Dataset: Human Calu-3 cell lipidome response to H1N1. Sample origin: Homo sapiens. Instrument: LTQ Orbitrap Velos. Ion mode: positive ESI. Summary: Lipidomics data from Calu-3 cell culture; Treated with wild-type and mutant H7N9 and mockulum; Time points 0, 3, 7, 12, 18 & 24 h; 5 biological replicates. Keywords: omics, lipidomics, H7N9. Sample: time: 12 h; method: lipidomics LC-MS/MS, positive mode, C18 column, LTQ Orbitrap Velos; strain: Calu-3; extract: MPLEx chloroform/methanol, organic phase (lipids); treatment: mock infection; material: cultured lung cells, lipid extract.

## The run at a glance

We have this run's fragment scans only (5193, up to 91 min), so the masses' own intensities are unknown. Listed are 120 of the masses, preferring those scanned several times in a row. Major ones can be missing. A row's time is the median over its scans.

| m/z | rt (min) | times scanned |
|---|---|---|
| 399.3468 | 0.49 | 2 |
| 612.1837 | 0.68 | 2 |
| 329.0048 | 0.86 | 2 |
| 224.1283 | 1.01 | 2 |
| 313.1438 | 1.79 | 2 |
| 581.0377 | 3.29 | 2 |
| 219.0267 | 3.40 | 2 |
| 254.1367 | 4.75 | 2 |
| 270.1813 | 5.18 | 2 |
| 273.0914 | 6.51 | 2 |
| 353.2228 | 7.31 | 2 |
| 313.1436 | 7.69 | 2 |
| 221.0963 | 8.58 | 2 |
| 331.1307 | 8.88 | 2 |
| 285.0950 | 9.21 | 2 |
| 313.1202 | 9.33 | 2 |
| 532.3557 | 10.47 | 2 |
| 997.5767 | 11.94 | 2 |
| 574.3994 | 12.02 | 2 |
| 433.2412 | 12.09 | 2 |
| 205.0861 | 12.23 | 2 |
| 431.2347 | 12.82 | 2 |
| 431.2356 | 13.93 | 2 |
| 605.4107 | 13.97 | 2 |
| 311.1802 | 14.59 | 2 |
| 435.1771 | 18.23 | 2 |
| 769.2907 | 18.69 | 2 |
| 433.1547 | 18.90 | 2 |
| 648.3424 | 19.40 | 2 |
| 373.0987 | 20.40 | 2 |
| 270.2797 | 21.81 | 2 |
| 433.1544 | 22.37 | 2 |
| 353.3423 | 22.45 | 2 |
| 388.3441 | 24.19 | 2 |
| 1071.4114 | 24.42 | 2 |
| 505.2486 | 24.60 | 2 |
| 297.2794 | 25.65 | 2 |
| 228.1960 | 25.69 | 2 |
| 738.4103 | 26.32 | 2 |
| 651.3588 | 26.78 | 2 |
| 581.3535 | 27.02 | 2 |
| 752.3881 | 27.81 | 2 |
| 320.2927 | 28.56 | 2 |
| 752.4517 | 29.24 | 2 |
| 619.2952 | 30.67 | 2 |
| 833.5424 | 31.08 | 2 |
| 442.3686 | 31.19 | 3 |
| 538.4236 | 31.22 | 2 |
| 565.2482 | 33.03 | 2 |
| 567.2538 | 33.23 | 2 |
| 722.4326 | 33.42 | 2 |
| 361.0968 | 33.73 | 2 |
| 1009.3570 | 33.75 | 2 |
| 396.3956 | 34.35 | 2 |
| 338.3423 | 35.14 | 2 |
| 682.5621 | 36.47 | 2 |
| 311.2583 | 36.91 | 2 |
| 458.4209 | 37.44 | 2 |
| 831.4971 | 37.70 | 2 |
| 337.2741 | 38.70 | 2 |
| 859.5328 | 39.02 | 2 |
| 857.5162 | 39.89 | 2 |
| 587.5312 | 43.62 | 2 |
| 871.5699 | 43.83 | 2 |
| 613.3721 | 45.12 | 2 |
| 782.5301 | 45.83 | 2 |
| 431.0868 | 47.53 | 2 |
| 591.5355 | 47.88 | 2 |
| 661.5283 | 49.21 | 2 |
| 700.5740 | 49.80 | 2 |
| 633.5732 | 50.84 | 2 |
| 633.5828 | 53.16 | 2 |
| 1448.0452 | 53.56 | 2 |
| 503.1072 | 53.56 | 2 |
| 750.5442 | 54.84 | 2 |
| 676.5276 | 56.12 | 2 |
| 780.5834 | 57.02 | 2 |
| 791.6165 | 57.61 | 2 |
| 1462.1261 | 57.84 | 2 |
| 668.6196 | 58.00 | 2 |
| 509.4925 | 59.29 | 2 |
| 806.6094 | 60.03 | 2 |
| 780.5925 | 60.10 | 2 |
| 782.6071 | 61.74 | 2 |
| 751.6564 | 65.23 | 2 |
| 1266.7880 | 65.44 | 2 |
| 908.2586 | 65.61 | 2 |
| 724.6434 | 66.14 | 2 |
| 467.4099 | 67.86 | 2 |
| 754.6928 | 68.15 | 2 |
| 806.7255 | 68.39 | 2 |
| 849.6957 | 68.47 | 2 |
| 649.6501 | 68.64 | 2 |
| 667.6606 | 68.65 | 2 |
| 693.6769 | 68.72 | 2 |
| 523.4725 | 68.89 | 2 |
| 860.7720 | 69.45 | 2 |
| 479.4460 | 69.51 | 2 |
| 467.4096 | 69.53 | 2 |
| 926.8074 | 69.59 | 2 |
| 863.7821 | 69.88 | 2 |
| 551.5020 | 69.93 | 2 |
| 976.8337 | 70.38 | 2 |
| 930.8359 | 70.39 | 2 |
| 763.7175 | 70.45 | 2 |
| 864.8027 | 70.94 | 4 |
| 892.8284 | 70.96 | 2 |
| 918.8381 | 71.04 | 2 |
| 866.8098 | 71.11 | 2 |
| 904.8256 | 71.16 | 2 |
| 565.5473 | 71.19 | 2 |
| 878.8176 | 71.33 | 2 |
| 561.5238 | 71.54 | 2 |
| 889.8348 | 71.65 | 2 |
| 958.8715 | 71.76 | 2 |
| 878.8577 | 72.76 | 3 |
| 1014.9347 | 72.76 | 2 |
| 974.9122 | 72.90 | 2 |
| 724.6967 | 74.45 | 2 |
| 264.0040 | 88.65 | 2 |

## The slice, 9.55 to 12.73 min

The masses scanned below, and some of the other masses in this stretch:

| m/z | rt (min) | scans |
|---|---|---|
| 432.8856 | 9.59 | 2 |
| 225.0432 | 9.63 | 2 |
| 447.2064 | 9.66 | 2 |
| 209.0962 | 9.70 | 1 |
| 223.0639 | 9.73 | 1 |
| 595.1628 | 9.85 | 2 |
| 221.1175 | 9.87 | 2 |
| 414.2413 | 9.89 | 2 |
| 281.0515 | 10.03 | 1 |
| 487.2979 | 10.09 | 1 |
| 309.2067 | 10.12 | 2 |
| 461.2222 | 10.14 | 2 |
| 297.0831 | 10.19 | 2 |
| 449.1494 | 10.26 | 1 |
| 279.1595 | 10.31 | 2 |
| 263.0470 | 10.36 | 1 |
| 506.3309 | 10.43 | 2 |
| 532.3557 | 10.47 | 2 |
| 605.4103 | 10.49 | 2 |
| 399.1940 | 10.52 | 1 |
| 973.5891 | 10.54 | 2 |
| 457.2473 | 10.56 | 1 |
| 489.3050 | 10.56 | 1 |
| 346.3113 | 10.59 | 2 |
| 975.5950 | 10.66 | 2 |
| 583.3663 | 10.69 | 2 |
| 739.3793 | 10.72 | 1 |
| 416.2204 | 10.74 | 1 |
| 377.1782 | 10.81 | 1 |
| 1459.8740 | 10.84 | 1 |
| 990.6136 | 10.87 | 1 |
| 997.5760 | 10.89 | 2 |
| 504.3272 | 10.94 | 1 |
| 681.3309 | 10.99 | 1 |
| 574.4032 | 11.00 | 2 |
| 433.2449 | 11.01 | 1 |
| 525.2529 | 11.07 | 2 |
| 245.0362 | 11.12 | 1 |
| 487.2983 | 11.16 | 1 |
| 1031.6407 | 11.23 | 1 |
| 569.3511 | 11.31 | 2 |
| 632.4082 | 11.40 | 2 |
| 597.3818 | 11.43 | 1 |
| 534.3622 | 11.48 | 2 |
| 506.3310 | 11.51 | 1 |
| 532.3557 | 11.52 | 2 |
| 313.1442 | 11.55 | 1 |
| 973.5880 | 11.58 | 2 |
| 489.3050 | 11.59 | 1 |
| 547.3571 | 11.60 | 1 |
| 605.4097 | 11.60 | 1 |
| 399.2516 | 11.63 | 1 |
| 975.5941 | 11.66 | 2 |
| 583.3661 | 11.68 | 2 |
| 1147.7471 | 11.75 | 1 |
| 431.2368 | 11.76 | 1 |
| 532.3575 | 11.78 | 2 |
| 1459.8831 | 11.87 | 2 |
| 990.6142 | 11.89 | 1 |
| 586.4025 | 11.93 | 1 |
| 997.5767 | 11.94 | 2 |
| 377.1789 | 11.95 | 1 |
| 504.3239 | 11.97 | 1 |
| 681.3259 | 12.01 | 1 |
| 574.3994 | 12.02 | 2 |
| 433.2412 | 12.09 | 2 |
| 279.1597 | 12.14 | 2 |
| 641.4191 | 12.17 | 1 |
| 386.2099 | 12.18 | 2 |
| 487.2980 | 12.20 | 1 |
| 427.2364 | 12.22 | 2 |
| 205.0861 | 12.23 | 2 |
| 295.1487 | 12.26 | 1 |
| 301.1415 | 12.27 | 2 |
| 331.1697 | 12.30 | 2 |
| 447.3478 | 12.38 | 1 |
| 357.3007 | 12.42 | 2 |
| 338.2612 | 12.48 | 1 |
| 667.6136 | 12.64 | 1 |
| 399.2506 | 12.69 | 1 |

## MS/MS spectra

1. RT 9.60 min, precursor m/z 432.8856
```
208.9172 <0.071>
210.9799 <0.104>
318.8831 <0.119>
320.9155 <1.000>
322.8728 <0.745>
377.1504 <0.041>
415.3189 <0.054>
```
Reads as inorganic or metal-containing ion. (p = 0.80)

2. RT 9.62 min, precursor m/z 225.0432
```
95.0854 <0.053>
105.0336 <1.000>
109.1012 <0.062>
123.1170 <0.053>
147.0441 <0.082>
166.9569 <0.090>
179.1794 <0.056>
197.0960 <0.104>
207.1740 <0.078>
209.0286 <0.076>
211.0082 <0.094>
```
Formula: undetermined. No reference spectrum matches.

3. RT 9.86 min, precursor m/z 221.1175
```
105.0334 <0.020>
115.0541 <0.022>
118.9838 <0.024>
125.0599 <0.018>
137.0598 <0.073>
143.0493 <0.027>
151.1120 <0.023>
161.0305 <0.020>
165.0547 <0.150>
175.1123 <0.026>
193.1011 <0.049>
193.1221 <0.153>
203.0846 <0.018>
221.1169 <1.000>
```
Ion C13H17O3+, likely [M+H]+ of C13H16O3; structure open. (p = 0.73).
Candidates for C13H16O3 [M+H]+, with the chance of each: 8-methoxy-2,2-dimethyl-3,4-dihydrochromene-6-carbaldehyde, COc1cc(C=O)cc2c1OC(C)(C)CC2 0.25; something else 0.75
Peaks: 221.1169 C13H17O3+ precursor; 193.1221 C12H17O2+ loss of CO; 175.1123 C12H15O+ loss of CH2O2; 165.0547 C9H9O3+ loss of C4H8; 151.1120 C10H15O+ loss of C3H2O2; 143.0493 C10H7O+; 137.0598 C8H9O2+ loss of C5H8O; 125.0599 C7H9O2+ loss of C6H8O; 115.0541 C9H7+; 105.0334 C7H5O+

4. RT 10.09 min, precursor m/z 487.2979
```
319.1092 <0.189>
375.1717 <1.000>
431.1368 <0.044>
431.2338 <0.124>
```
Ion C29H44O4P+, likely [M+H]+ of C29H43O4P; structure open. (p = 0.92). Class: Organic phosphoric acids and derivatives.
Candidates for C29H43O4P [M+H]+, with the chance of each: CC(C)(C)c1cc2c(c(C(C)(C)C)c1)OP(=O)(O)Oc1c(cc(C(C)(C)C)cc1C(C)(C)C)C2 0.32; CC(C)(C)c1ccc2c(C(C)(C)C)c1Cc1c(C(C)(C)C)ccc(c1C(C)(C)C)OP(=O)(O)O2 0.04; COP1(=O)Oc2c(cc(C(C)(C)C)cc2C(C)(C)C)-c2cc(C(C)(C)C)cc(C(C)(C)C)c2O1 0.04; CC(C)(C)c1cc2c(c(C(C)(C)C)c1)Cc1c(cc(C(C)(C)C)cc1C(C)(C)C)OP(=O)(O)O2 0.04; something else 0.56
Peaks: 431.2338 C25H36O4P+ loss of C4H8; 375.1717 C21H28O4P+; 319.1092 C17H20O4P+

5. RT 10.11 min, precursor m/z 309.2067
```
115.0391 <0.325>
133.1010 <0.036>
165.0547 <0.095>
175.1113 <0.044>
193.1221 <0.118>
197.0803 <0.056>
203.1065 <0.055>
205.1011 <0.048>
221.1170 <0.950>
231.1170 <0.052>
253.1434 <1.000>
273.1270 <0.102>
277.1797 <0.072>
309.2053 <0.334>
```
Ion formula C18H29O4+; adduct and structure open. (p = 0.99).
Peaks: 309.2053 C18H29O4+ precursor; 277.1797 C17H25O3+ loss of CH4O; 253.1434 C14H21O4+ loss of C4H8; 221.1170 C13H17O3+ loss of C5H12O; 197.0803 C10H13O4+; 193.1221 C12H17O2+; 175.1113 C12H15O+; 165.0547 C9H9O3+; 115.0391 C5H7O3+

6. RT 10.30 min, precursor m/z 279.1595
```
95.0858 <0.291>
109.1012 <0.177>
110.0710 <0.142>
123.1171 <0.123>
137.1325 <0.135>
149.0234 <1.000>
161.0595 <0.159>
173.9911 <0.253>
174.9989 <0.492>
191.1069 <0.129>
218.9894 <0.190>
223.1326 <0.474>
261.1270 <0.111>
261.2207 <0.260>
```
Ion formula C16H23O4+; adduct and structure open. (p = 0.98). Class: Benzene and substituted derivatives.
Peaks: 223.1326 C13H19O3+ loss of C3H4O; 191.1069 C12H15O2+ loss of C4H8O2; 161.0595 C10H9O2+; 149.0234 C8H5O3+; 137.1325 C10H17+; 123.1171 C9H15+; 109.1012 C8H13+; 95.0858 C7H11+

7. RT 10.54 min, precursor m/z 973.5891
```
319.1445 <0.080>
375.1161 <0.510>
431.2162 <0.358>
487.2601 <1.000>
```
Ion formula probably C58H87O8P2+. This scan alone may not settle the call. (p = 0.82)

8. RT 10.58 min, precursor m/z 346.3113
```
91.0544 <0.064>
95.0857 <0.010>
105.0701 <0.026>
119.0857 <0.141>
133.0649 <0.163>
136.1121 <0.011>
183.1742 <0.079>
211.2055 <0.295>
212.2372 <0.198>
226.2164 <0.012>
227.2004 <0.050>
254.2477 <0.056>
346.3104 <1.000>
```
Level 4: C23H39NO | [M+H]+.
Peaks: 346.3104 C23H40NO+ precursor; 254.2477 C16H32NO+ loss of C7H8; 212.2372 C14H30N+; 211.2055 C14H27O+; 183.1742 C12H23O+; 133.0649 C9H9O+; 119.0857 C9H11+; 105.0701 C8H9+; 91.0544 C7H7+

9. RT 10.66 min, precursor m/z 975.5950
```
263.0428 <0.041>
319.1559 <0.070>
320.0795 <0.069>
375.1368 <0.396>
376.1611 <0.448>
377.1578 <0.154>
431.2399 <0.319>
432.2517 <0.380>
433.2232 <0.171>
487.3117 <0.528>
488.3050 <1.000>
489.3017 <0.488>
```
Ion formula probably C58H87O8P2+. The selected precursor is its M+2 isotope peak. (p = 0.67)

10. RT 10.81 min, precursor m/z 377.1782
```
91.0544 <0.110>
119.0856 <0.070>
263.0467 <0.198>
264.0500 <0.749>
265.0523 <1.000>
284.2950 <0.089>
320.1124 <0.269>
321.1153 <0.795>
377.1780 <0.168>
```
Mass differences fit C4H8 to 321.1153. Fragments with one fitting formula: 119.0856 C9H11+, 91.0544 C7H7+. Formula: undetermined. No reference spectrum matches.

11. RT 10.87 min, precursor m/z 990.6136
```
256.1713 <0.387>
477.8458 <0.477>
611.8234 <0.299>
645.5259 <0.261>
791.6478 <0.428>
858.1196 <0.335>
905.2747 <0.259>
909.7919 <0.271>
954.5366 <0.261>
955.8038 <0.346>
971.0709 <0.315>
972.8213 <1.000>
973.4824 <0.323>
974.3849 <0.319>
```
Ion formula probably C58H90NO8P2+. This ion alone may not settle the call. Some main peaks are unassigned, so the spectrum may be mixed.

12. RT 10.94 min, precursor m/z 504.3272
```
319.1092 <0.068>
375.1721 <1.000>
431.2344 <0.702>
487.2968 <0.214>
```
Ion formula probably C29H47NO4P+. (p = 0.59).
Candidates for C29H43O4P [M+NH4]+, with the chance of each: CC(C)(C)c1cc2c(c(C(C)(C)C)c1)OP(=O)(O)Oc1c(cc(C(C)(C)C)cc1C(C)(C)C)C2 0.29; something else 0.71
Peaks: 487.2968 C29H44O4P+ loss of NH3; 431.2344 C25H36O4P+ loss of C4H11N; 375.1721 C21H28O4P+; 319.1092 C17H20O4P+

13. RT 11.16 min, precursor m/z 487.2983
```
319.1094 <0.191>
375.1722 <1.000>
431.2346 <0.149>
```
Ion C29H44O4P+, likely [M+H]+ of C29H43O4P; structure open. (p = 0.94). Class: Organic phosphoric acids and derivatives.
Candidates for C29H43O4P [M+H]+, with the chance of each: CC(C)(C)c1cc2c(c(C(C)(C)C)c1)OP(=O)(O)Oc1c(cc(C(C)(C)C)cc1C(C)(C)C)C2 0.48; CC(C)(C)c1ccc2c(C(C)(C)C)c1Cc1c(C(C)(C)C)ccc(c1C(C)(C)C)OP(=O)(O)O2 0.04; COP1(=O)Oc2c(cc(C(C)(C)C)cc2C(C)(C)C)-c2cc(C(C)(C)C)cc(C(C)(C)C)c2O1 0.04; CC(C)(C)c1cc2c(c(C(C)(C)C)c1)Cc1c(cc(C(C)(C)C)cc1C(C)(C)C)OP(=O)(O)O2 0.04; something else 0.40
Peaks: 431.2346 C25H36O4P+ loss of C4H8; 375.1722 C21H28O4P+; 319.1094 C17H20O4P+

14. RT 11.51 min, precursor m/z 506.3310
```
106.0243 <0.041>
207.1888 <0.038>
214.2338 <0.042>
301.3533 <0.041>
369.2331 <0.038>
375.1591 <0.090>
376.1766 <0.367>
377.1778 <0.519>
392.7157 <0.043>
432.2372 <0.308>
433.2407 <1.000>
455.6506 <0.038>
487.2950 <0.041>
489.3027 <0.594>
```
Mass differences fit NH3 to 489.3027. Formula: undetermined. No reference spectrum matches.

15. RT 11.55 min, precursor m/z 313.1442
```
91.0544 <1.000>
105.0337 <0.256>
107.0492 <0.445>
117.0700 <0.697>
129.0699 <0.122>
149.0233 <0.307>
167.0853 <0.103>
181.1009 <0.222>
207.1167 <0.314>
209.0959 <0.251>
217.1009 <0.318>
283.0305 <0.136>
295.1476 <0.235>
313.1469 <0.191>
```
Ion formula probably C19H21O4+. (p = 0.50).
Peaks: 313.1469 C19H21O4+ precursor; 217.1009 C17H13+; 209.0959 C15H13O+; 207.1167 C16H15+; 181.1009 C14H13+; 167.0853 C13H11+; 149.0233 C8H5O3+; 129.0699 C10H9+; 117.0700 C9H9+; 107.0492 C7H7O+; 105.0337 C7H5O+; 91.0544 C7H7+

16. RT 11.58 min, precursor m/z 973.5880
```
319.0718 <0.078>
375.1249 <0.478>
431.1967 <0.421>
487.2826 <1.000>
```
Ion formula probably C58H87O8P2+. This scan alone may not settle the call.

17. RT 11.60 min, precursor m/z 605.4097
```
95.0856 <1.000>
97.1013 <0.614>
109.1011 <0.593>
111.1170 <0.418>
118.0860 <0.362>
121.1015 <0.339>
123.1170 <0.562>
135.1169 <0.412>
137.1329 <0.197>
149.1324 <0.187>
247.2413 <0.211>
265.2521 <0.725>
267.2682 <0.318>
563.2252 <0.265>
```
Fragments with one fitting formula: 149.1324 C11H17+, 137.1329 C10H17+, 135.1169 C10H15+, 123.1170 C9H15+, 121.1015 C9H13+, 118.0860 C5H12NO2+, 111.1170 C8H15+, 109.1011 C8H13+, 97.1013 C7H13+, 95.0856 C7H11+. Formula: undetermined. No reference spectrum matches.

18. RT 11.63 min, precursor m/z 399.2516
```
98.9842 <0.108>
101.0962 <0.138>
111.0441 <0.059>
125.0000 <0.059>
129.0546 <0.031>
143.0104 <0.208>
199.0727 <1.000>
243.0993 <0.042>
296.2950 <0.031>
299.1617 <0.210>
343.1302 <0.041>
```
C18H39O7P, [M+H]+: Tri(butoxyethyl)phosphate or an isomer (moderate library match). CCCCOCCOP(=O)(OCCOCCCC)OCCOCCCC. (Organic acids and derivatives / Organic phosphoric acids and derivatives).
Peaks: 299.1617 C12H28O6P+; 243.0993 C8H20O6P+; 199.0727 C6H16O5P+; 143.0104 C2H8O5P+; 125.0000 C2H6O4P+; 101.0962 C6H13O+; 98.9842 H4O4P+

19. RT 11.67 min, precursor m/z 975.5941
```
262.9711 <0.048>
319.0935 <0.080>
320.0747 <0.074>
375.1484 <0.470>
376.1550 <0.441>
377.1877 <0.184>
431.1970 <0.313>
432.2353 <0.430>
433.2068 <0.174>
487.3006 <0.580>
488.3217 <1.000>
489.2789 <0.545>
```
Ion formula probably C58H87O8P2+. The selected precursor is its M+2 isotope peak. (p = 0.73)

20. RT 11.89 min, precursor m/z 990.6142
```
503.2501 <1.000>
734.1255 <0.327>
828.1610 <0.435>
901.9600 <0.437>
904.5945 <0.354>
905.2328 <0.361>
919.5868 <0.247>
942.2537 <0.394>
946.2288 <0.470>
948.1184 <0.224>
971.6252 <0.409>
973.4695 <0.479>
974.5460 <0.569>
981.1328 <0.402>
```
Ion formula probably C58H90NO8P2+. This ion alone may not settle the call.

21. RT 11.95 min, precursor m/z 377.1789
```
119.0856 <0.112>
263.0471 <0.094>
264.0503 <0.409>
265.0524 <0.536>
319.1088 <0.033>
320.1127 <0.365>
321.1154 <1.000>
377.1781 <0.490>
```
Mass differences fit C4H8 to 321.1154. Fragments with one fitting formula: 119.0856 C9H11+. Formula: undetermined. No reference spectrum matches.

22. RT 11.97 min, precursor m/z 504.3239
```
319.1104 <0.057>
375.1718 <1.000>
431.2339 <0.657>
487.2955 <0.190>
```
Ion formula probably C29H47NO4P+. (p = 0.59).
Candidates for C29H43O4P [M+NH4]+, with the chance of each: CC(C)(C)c1cc2c(c(C(C)(C)C)c1)OP(=O)(O)Oc1c(cc(C(C)(C)C)cc1C(C)(C)C)C2 0.38; something else 0.62
Peaks: 487.2955 C29H44O4P+ loss of NH3; 431.2339 C25H36O4P+ loss of C4H11N; 375.1718 C21H28O4P+; 319.1104 C17H20O4P+

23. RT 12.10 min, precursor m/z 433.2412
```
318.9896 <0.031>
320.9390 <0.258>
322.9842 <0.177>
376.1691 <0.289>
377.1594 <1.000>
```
Ion formula probably C28H34ClN2+. This scan alone may not settle the call. Some main peaks are unassigned, so the spectrum may be mixed.

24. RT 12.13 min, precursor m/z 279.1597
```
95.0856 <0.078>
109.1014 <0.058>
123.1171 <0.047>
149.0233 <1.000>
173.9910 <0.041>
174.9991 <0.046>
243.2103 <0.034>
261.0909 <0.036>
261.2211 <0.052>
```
Ion C16H23O4+, likely [M+H]+ of C16H22O4; structure open. (p = 0.96). Class: Benzene and substituted derivatives.
Peaks: 149.0233 C8H5O3+; 123.1171 C9H15+; 109.1014 C8H13+; 95.0856 C7H11+

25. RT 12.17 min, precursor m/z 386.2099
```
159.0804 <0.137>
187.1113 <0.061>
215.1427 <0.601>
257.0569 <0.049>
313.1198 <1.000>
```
Tentative formulas, best first: C19H33NO5P+, score 0.80. If right, neutral C19H32NO5P, [M+H]+. Under C19H33NO5P+: peaks explained: 313.1198 C15H22O5P+, 257.0569 C11H14O5P+, 215.1427 C15H19O+, 187.1113 C13H15O+, 159.0804 C11H11O+. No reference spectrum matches.

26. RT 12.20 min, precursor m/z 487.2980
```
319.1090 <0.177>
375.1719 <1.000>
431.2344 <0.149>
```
Ion C29H44O4P+, likely [M+H]+ of C29H43O4P; structure open. (p = 0.92). Class: Organic phosphoric acids and derivatives.
Candidates for C29H43O4P [M+H]+, with the chance of each: CC(C)(C)c1cc2c(c(C(C)(C)C)c1)OP(=O)(O)Oc1c(cc(C(C)(C)C)cc1C(C)(C)C)C2 0.47; CC(C)(C)c1ccc2c(C(C)(C)C)c1Cc1c(C(C)(C)C)ccc(c1C(C)(C)C)OP(=O)(O)O2 0.04; COP1(=O)Oc2c(cc(C(C)(C)C)cc2C(C)(C)C)-c2cc(C(C)(C)C)cc(C(C)(C)C)c2O1 0.04; CC(C)(C)c1cc2c(c(C(C)(C)C)c1)Cc1c(cc(C(C)(C)C)cc1C(C)(C)C)OP(=O)(O)O2 0.04; something else 0.41
Peaks: 431.2344 C25H36O4P+ loss of C4H8; 375.1719 C21H28O4P+; 319.1090 C17H20O4P+

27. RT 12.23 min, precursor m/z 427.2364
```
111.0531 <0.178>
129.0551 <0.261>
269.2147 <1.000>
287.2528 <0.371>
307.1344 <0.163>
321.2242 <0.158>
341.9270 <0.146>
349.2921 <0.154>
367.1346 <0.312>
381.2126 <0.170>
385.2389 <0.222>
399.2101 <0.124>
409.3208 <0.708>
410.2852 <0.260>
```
Fragments with one fitting formula: 129.0551 C6H9O3+. Formula: undetermined. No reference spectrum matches.

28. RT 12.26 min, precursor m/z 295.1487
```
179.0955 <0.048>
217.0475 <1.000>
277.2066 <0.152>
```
Ion formula probably C23H19+. This scan alone may not settle the call. Some main peaks are unassigned, so the spectrum may be mixed.

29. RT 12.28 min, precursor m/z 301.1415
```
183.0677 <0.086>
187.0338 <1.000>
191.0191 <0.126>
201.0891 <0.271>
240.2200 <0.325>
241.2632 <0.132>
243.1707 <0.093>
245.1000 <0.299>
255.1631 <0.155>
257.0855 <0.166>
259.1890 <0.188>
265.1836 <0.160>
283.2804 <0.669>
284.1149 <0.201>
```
Ion formula C16H22NaO4+; adduct and structure open. This scan alone may not settle the call.

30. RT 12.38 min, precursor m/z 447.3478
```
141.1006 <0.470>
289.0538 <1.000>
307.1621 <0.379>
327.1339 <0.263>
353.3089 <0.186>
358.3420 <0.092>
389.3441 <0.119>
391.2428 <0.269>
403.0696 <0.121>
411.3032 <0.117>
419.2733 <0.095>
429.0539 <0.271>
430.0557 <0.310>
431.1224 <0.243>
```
Ion formula probably C28H47O4+. This scan alone may not settle the call. Some main peaks are unassigned, so the spectrum may be mixed.

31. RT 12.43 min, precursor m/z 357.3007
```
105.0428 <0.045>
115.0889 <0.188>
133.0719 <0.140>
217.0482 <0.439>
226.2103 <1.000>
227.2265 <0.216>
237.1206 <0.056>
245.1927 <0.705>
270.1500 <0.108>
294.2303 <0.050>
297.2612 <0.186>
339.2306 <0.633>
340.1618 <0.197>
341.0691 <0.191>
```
Ion formula probably C21H41O4+. This scan alone may not settle the call. Some main peaks are unassigned, so the spectrum may be mixed.

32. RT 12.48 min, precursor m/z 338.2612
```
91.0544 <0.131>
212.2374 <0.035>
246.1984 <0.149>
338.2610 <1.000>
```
Ion C21H37ClN+, likely [M]+ of C21H37ClN; structure open. (p = 0.75). Class: Benzene and substituted derivatives.
Candidates for C21H37ClN [M]+, with the chance of each: benzyl-(12-chlorododecyl)-dimethylazanium, C[N+](C)(CCCCCCCCCCCCCl)Cc1ccccc1 0.48; something else 0.52
Peaks: 338.2610 C21H37ClN+ precursor; 246.1984 C14H29ClN+ loss of C7H8; 212.2374 C14H30N+; 91.0544 C7H7+

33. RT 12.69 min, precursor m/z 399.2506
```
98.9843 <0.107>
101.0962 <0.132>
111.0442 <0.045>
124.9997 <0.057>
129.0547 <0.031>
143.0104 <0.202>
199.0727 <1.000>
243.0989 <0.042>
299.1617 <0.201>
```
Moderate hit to Tri(butoxyethyl)phosphate, CCCCOCCOP(=O)(OCCOCCCC)OCCOCCCC; C18H39O7P as [M+H]+. The formula is firmer than the structure. Compound class: Organic acids and derivatives > Organic phosphoric acids and derivatives.
Peaks: 299.1617 C12H28O6P+; 243.0989 C8H20O6P+; 199.0727 C6H16O5P+; 143.0104 C2H8O5P+; 124.9997 C2H6O4P+; 101.0962 C6H13O+; 98.9843 H4O4P+

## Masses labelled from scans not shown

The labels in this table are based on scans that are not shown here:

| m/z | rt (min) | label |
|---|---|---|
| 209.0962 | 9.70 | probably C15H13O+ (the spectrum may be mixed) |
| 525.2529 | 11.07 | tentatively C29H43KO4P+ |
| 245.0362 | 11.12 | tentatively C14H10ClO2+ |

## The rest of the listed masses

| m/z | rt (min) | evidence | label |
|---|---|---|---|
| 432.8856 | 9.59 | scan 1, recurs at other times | probably an inorganic or metal-containing ion (perhaps background, or a peak's tail) |
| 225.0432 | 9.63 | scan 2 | not assigned |
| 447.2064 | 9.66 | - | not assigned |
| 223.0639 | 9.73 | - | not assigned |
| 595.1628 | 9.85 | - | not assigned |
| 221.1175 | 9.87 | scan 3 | probably C13H16O3 [M+H]+ |
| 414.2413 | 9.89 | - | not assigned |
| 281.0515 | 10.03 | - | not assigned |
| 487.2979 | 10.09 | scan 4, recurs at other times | probably C29H43O4P [M+H]+ (perhaps background, or a peak's tail) |
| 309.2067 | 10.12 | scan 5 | C18H29O4+ |
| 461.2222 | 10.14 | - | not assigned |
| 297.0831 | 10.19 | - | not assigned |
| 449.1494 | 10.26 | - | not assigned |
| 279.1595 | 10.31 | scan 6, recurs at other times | C16H23O4+ (perhaps background, or a peak's tail) |
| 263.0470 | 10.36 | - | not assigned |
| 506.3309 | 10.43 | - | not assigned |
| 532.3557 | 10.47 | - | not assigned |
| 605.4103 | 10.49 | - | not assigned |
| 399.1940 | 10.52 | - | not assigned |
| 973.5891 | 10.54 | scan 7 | tentatively C58H87O8P2+ |
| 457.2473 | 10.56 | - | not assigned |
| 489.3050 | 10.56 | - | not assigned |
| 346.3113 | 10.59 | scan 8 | probably C23H39NO [M+H]+ |
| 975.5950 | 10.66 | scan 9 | perhaps an isotope peak of C58H87O8P2+ |
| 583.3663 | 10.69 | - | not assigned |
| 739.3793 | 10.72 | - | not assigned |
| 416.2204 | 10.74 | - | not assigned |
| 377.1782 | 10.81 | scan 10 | not assigned |
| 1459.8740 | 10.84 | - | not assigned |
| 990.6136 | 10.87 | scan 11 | tentatively C58H90NO8P2+ (the spectrum may be mixed) |
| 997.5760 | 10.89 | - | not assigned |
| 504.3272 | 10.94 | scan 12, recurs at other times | tentatively C29H47NO4P+ (perhaps background, or a peak's tail) |
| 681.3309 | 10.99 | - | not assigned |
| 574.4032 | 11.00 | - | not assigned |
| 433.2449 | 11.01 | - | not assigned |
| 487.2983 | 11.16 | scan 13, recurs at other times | probably C29H43O4P [M+H]+ (perhaps background, or a peak's tail) |
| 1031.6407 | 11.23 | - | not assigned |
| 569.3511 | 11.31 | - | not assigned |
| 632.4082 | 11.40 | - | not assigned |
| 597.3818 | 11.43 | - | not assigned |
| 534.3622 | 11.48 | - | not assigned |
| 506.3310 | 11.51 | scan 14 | not assigned |
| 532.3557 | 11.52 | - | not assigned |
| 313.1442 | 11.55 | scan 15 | tentatively C19H21O4+ |
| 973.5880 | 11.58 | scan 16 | tentatively C58H87O8P2+ |
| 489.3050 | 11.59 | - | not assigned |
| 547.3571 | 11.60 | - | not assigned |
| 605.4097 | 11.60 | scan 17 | not assigned |
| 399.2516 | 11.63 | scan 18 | tentatively Tri(butoxyethyl)phosphate or an isomer, C18H39O7P [M+H]+, usually a lab contaminant |
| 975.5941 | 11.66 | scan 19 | perhaps an isotope peak of C58H87O8P2+ |
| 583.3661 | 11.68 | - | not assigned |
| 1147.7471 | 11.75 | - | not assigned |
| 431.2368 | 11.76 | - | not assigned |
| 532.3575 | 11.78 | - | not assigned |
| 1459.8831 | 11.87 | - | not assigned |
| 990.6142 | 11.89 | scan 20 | tentatively C58H90NO8P2+ |
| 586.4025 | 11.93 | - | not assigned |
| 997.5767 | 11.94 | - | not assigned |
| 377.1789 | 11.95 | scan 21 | not assigned |
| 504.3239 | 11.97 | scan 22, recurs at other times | tentatively C29H47NO4P+ (perhaps background, or a peak's tail) |
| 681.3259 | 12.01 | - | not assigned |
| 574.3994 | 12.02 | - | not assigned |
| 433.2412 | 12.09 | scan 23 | tentatively C28H34ClN2+ (the spectrum may be mixed) |
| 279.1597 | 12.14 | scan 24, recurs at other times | probably C16H22O4 [M+H]+ (perhaps background, or a peak's tail) |
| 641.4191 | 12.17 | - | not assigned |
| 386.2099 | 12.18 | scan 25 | not assigned |
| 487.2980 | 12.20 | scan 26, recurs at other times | probably C29H43O4P [M+H]+ (perhaps background, or a peak's tail) |
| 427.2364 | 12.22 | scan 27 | not assigned |
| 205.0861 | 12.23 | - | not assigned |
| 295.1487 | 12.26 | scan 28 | tentatively C23H19+ (the spectrum may be mixed) |
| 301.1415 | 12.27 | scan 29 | probably C16H22NaO4+ |
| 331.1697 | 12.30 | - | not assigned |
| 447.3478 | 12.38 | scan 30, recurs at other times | tentatively C28H47O4+ (the spectrum may be mixed) (perhaps background, or a peak's tail) |
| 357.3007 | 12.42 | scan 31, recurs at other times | tentatively C21H41O4+ (the spectrum may be mixed) (perhaps background, or a peak's tail) |
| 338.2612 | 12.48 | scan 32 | probably C21H37ClN [M]+ |
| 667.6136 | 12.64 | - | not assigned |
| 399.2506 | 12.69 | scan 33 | tentatively Tri(butoxyethyl)phosphate or an isomer, C18H39O7P [M+H]+, usually a lab contaminant |